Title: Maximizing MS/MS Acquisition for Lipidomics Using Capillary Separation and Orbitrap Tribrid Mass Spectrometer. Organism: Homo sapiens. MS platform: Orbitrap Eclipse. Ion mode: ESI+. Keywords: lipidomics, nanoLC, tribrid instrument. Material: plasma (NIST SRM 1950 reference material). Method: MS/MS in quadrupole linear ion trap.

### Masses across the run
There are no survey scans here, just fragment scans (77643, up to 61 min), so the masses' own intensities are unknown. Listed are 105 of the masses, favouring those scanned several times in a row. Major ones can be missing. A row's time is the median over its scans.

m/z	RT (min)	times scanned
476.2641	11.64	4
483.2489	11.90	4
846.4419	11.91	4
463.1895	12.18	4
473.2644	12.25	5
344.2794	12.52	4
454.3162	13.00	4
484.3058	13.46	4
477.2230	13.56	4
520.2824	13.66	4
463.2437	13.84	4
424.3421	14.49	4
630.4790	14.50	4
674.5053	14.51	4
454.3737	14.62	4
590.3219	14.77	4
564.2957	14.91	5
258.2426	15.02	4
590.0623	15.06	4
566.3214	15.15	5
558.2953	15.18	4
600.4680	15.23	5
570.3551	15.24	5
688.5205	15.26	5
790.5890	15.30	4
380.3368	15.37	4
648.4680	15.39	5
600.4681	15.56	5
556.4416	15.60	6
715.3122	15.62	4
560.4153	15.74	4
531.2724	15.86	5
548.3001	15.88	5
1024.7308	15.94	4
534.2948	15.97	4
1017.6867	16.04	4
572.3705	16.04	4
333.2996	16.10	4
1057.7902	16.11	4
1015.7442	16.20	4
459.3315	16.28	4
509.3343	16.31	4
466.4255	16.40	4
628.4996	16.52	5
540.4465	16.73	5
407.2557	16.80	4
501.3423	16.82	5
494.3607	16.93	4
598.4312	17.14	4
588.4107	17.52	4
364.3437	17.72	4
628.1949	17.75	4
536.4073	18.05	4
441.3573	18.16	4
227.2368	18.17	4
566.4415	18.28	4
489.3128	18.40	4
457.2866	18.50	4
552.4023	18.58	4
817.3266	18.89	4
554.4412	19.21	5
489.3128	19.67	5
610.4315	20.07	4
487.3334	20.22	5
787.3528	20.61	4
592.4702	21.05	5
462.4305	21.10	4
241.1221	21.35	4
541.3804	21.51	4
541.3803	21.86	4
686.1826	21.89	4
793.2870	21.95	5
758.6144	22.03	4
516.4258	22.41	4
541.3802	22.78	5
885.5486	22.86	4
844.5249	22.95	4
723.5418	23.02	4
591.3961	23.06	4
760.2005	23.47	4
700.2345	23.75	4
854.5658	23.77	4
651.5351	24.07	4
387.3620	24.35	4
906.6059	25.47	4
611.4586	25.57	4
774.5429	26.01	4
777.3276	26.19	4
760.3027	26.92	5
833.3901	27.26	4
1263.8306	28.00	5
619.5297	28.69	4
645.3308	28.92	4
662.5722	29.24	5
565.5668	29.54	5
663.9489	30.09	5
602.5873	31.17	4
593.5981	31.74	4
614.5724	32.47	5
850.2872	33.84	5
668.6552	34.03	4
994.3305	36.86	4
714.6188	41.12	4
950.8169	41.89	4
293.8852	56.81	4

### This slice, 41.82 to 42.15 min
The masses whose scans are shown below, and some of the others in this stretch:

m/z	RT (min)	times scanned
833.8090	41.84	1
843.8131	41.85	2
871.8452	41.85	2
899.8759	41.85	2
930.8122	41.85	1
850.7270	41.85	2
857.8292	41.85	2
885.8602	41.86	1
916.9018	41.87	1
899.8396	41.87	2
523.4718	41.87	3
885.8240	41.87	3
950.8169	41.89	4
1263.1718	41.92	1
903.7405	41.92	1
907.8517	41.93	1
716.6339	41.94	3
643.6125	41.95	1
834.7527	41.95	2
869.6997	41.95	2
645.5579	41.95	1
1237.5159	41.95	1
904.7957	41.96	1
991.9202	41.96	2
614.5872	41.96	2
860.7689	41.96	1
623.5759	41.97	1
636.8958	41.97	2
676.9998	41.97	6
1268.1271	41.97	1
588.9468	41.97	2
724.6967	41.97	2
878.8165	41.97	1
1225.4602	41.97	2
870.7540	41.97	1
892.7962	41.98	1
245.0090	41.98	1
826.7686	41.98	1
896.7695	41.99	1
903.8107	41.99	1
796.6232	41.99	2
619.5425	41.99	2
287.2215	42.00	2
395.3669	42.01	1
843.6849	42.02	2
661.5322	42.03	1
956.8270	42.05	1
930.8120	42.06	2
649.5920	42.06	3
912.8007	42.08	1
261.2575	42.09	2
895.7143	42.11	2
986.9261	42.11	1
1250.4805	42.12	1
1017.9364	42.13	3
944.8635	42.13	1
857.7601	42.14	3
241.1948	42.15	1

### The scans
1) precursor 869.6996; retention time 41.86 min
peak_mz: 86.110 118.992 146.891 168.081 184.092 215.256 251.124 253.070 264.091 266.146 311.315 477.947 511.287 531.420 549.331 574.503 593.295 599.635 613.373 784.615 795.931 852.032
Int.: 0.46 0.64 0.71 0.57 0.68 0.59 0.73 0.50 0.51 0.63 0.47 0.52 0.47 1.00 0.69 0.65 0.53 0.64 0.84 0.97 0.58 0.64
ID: Best ion formula, uncertain: C53H98KO6+. Another ion of the same compound would help confirm this.

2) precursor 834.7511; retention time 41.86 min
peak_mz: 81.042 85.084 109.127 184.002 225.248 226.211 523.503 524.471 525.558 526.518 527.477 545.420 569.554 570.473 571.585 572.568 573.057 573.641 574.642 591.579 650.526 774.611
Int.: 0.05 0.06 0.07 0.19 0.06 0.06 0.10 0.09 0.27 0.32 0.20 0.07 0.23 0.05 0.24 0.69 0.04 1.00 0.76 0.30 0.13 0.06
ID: Best ion formula, uncertain: C52H100NO6+. This scan alone may not settle the call.

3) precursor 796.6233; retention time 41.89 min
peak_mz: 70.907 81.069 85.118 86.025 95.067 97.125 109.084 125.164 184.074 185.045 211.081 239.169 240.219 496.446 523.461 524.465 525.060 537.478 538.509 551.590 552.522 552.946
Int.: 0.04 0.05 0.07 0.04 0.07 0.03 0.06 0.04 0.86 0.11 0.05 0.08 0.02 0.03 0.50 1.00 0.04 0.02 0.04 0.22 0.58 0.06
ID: [M+H]+ of PC O-38:4, C46H86NO7P (rule-based lipid annotation). Only the total of carbons and double bonds is known.
Assigned peaks: 81.069: C6H9+; 524.465: C32H62NO4+

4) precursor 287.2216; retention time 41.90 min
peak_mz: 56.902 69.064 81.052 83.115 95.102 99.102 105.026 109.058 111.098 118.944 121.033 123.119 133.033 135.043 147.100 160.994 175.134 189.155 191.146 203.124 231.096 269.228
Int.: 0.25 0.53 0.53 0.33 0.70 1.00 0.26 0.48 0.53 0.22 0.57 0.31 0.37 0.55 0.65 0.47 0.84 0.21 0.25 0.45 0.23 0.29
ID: Best ion formula, uncertain: C16H31O4+. Some main peaks are unassigned, so the spectrum may be mixed.

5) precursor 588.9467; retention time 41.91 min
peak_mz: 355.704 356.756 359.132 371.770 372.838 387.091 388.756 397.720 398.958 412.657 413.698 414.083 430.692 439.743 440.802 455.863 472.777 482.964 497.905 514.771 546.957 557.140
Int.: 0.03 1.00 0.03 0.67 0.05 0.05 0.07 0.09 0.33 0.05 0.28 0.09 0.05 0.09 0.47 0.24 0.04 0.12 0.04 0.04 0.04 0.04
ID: Likely inorganic or metal-containing ion. Estimated probability 0.65.

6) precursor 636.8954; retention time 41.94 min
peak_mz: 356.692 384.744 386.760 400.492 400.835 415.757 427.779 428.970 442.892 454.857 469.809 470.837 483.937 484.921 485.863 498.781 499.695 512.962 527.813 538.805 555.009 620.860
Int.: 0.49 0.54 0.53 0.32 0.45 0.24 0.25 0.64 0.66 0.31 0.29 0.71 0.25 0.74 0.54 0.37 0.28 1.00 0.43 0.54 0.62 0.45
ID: Likely inorganic or metal-containing ion. Estimated probability 0.65.

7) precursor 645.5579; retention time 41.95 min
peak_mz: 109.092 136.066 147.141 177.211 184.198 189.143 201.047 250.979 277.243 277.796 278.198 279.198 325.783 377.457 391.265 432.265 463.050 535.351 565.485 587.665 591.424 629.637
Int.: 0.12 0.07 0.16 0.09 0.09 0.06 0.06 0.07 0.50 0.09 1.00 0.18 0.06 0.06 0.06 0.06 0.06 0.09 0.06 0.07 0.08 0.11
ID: Best ion formula, uncertain: C43H74NaO2+. This scan alone may not settle the call. Some main peaks are unassigned, so the spectrum may be mixed.

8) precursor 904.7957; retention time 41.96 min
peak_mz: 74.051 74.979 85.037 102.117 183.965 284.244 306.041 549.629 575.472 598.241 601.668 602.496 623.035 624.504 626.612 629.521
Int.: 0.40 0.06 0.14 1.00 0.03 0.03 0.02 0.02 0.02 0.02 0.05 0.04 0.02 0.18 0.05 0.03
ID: Best ion formula, uncertain: C56H106NO7+. Another ion of the same compound would help confirm this. Some main peaks are unassigned, so the spectrum may be mixed.

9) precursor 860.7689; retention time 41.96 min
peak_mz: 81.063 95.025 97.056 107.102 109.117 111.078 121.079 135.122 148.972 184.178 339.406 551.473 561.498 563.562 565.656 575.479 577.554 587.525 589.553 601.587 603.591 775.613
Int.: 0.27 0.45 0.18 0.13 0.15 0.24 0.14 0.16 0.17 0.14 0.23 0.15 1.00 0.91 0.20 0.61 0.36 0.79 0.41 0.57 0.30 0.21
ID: Best ion formula, uncertain: C54H102NO6+.

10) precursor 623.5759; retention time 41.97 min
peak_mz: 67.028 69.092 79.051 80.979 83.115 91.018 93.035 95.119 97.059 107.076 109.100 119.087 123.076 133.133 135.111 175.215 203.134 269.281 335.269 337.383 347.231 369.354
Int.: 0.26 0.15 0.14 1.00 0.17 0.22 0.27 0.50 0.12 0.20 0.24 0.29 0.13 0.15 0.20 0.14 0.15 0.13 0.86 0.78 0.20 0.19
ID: Best ion formula, uncertain: C43H75O2+. Some main peaks are unassigned, so the spectrum may be mixed.

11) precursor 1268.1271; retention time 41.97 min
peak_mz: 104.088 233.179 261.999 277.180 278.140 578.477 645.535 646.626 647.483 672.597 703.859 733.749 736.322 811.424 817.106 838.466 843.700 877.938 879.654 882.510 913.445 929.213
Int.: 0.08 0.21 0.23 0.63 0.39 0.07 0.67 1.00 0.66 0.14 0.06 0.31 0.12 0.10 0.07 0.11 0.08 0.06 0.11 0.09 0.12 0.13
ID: Best ion formula, uncertain: C86H148NaO4+. Another ion of the same compound would help confirm this. Some main peaks are unassigned, so the spectrum may be mixed.

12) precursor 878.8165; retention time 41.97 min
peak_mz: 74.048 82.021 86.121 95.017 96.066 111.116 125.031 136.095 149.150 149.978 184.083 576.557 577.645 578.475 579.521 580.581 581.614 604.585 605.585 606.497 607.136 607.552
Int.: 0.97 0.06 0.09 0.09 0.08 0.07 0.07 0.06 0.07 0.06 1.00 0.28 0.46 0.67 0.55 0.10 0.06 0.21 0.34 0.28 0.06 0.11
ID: Best ion formula, uncertain: C55H108NO6+.

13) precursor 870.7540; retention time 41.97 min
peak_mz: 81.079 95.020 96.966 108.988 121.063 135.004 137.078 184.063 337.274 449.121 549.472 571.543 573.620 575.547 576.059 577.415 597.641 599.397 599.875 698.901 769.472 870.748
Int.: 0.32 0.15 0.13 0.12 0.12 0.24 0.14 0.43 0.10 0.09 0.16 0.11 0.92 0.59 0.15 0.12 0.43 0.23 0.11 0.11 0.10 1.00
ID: Best ion formula, uncertain: C55H100NO6+.

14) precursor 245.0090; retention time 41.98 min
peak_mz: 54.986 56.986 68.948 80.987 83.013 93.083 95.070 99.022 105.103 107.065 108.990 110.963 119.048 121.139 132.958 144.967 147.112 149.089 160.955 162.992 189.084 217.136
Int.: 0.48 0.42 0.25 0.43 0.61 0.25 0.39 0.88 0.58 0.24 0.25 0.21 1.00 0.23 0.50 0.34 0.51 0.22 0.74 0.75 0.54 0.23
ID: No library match. Formula: undetermined.

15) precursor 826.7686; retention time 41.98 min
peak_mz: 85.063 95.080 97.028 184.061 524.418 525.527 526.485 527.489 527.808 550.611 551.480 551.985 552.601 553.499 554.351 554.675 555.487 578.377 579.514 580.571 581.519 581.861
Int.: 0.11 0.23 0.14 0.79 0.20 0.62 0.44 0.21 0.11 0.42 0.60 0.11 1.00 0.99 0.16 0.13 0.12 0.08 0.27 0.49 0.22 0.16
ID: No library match. Formula: undetermined.

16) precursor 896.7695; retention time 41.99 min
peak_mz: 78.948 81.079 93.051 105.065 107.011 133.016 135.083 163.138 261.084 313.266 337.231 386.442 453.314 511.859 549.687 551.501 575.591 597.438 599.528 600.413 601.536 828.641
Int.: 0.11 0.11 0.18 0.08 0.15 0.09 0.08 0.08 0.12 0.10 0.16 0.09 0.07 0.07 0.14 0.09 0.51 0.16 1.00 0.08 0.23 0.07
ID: The ion is C57H102NO6+.

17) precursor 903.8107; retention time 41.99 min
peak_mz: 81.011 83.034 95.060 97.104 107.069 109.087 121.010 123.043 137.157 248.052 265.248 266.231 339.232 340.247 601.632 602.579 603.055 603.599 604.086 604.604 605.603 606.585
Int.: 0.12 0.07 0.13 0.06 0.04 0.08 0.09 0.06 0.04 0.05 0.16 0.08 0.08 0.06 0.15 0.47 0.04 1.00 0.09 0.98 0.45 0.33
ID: Best ion formula, uncertain: C56H107N2O6+. Another ion of the same compound would help confirm this.

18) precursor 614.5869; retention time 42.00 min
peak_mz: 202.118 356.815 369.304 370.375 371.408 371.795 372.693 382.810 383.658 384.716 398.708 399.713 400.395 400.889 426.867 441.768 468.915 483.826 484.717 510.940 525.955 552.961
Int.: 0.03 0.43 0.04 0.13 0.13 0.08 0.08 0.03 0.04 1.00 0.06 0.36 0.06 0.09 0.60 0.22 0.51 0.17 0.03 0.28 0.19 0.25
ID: Likely inorganic or metal-containing ion. Estimated probability 0.65.

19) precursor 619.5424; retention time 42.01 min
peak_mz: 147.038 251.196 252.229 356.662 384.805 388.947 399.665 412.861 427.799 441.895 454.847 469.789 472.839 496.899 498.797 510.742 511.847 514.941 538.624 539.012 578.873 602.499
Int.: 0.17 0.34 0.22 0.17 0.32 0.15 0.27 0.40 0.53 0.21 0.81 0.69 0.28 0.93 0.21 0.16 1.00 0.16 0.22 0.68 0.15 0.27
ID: Likely inorganic or metal-containing ion. Estimated probability 0.65.

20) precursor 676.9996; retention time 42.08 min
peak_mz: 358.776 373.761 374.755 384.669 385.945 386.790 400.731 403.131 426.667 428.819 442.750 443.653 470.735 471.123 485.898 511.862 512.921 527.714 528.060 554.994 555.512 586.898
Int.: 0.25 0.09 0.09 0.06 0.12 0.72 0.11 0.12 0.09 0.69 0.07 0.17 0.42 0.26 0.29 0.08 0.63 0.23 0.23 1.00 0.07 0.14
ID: Likely inorganic or metal-containing ion. Estimated probability 0.65.

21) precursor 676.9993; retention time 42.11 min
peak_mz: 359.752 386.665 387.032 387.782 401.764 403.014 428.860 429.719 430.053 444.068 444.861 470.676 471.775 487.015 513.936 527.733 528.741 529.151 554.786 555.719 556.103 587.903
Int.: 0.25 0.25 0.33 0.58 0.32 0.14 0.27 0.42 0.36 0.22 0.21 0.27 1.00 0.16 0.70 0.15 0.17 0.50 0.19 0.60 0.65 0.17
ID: Likely inorganic or metal-containing ion. Estimated probability 0.65.

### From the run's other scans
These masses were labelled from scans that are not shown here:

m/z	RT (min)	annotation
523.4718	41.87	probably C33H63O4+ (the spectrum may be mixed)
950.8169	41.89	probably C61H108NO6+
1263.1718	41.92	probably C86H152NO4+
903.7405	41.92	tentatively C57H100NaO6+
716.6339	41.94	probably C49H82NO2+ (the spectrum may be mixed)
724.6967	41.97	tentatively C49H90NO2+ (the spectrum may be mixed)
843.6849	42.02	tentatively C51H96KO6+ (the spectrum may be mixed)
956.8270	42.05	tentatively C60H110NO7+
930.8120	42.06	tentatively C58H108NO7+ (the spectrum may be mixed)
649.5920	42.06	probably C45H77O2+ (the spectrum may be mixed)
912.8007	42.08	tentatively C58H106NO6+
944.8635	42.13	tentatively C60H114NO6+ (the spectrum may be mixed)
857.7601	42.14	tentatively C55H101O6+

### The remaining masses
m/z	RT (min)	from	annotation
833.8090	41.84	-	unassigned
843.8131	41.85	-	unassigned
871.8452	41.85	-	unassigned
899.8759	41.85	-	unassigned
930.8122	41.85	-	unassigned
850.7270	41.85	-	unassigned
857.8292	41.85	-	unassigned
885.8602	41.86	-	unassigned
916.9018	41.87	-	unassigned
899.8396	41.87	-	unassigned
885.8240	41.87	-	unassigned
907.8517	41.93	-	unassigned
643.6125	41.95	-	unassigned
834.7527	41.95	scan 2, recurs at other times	tentatively C52H100NO6+ (perhaps background, or a peak's tail)
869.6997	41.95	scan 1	tentatively C53H98KO6+
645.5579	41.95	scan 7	tentatively C43H74NaO2+ (the spectrum may be mixed)
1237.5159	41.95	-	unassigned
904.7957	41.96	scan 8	tentatively C56H106NO7+ (the spectrum may be mixed)
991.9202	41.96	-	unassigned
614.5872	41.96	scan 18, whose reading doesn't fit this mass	unassigned
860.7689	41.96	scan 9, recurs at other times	tentatively C54H102NO6+ (perhaps background, or a peak's tail)
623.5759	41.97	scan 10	tentatively C43H75O2+ (the spectrum may be mixed)
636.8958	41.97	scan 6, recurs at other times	probably an inorganic or metal-containing ion (perhaps background, or a peak's tail)
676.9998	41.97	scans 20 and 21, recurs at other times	probably an inorganic or metal-containing ion (perhaps background, or a peak's tail)
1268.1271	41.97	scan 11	tentatively C86H148NaO4+ (the spectrum may be mixed)
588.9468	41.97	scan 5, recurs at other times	probably an inorganic or metal-containing ion (perhaps background, or a peak's tail)
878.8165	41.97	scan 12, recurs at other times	tentatively C55H108NO6+ (perhaps background, or a peak's tail)
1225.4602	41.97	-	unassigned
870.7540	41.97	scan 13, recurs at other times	tentatively C55H100NO6+ (perhaps background, or a peak's tail)
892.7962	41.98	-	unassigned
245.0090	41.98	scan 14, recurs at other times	unassigned (perhaps background, or a peak's tail)
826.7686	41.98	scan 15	unassigned
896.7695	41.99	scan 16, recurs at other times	probably C57H102NO6+ (perhaps background, or a peak's tail)
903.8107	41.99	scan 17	tentatively C56H107N2O6+
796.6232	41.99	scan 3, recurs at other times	PC O-38:4, C46H86NO7P [M+H]+ (perhaps background, or a peak's tail)
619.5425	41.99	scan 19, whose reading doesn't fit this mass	unassigned
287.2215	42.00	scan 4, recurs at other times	tentatively C16H31O4+ (the spectrum may be mixed) (perhaps background, or a peak's tail)
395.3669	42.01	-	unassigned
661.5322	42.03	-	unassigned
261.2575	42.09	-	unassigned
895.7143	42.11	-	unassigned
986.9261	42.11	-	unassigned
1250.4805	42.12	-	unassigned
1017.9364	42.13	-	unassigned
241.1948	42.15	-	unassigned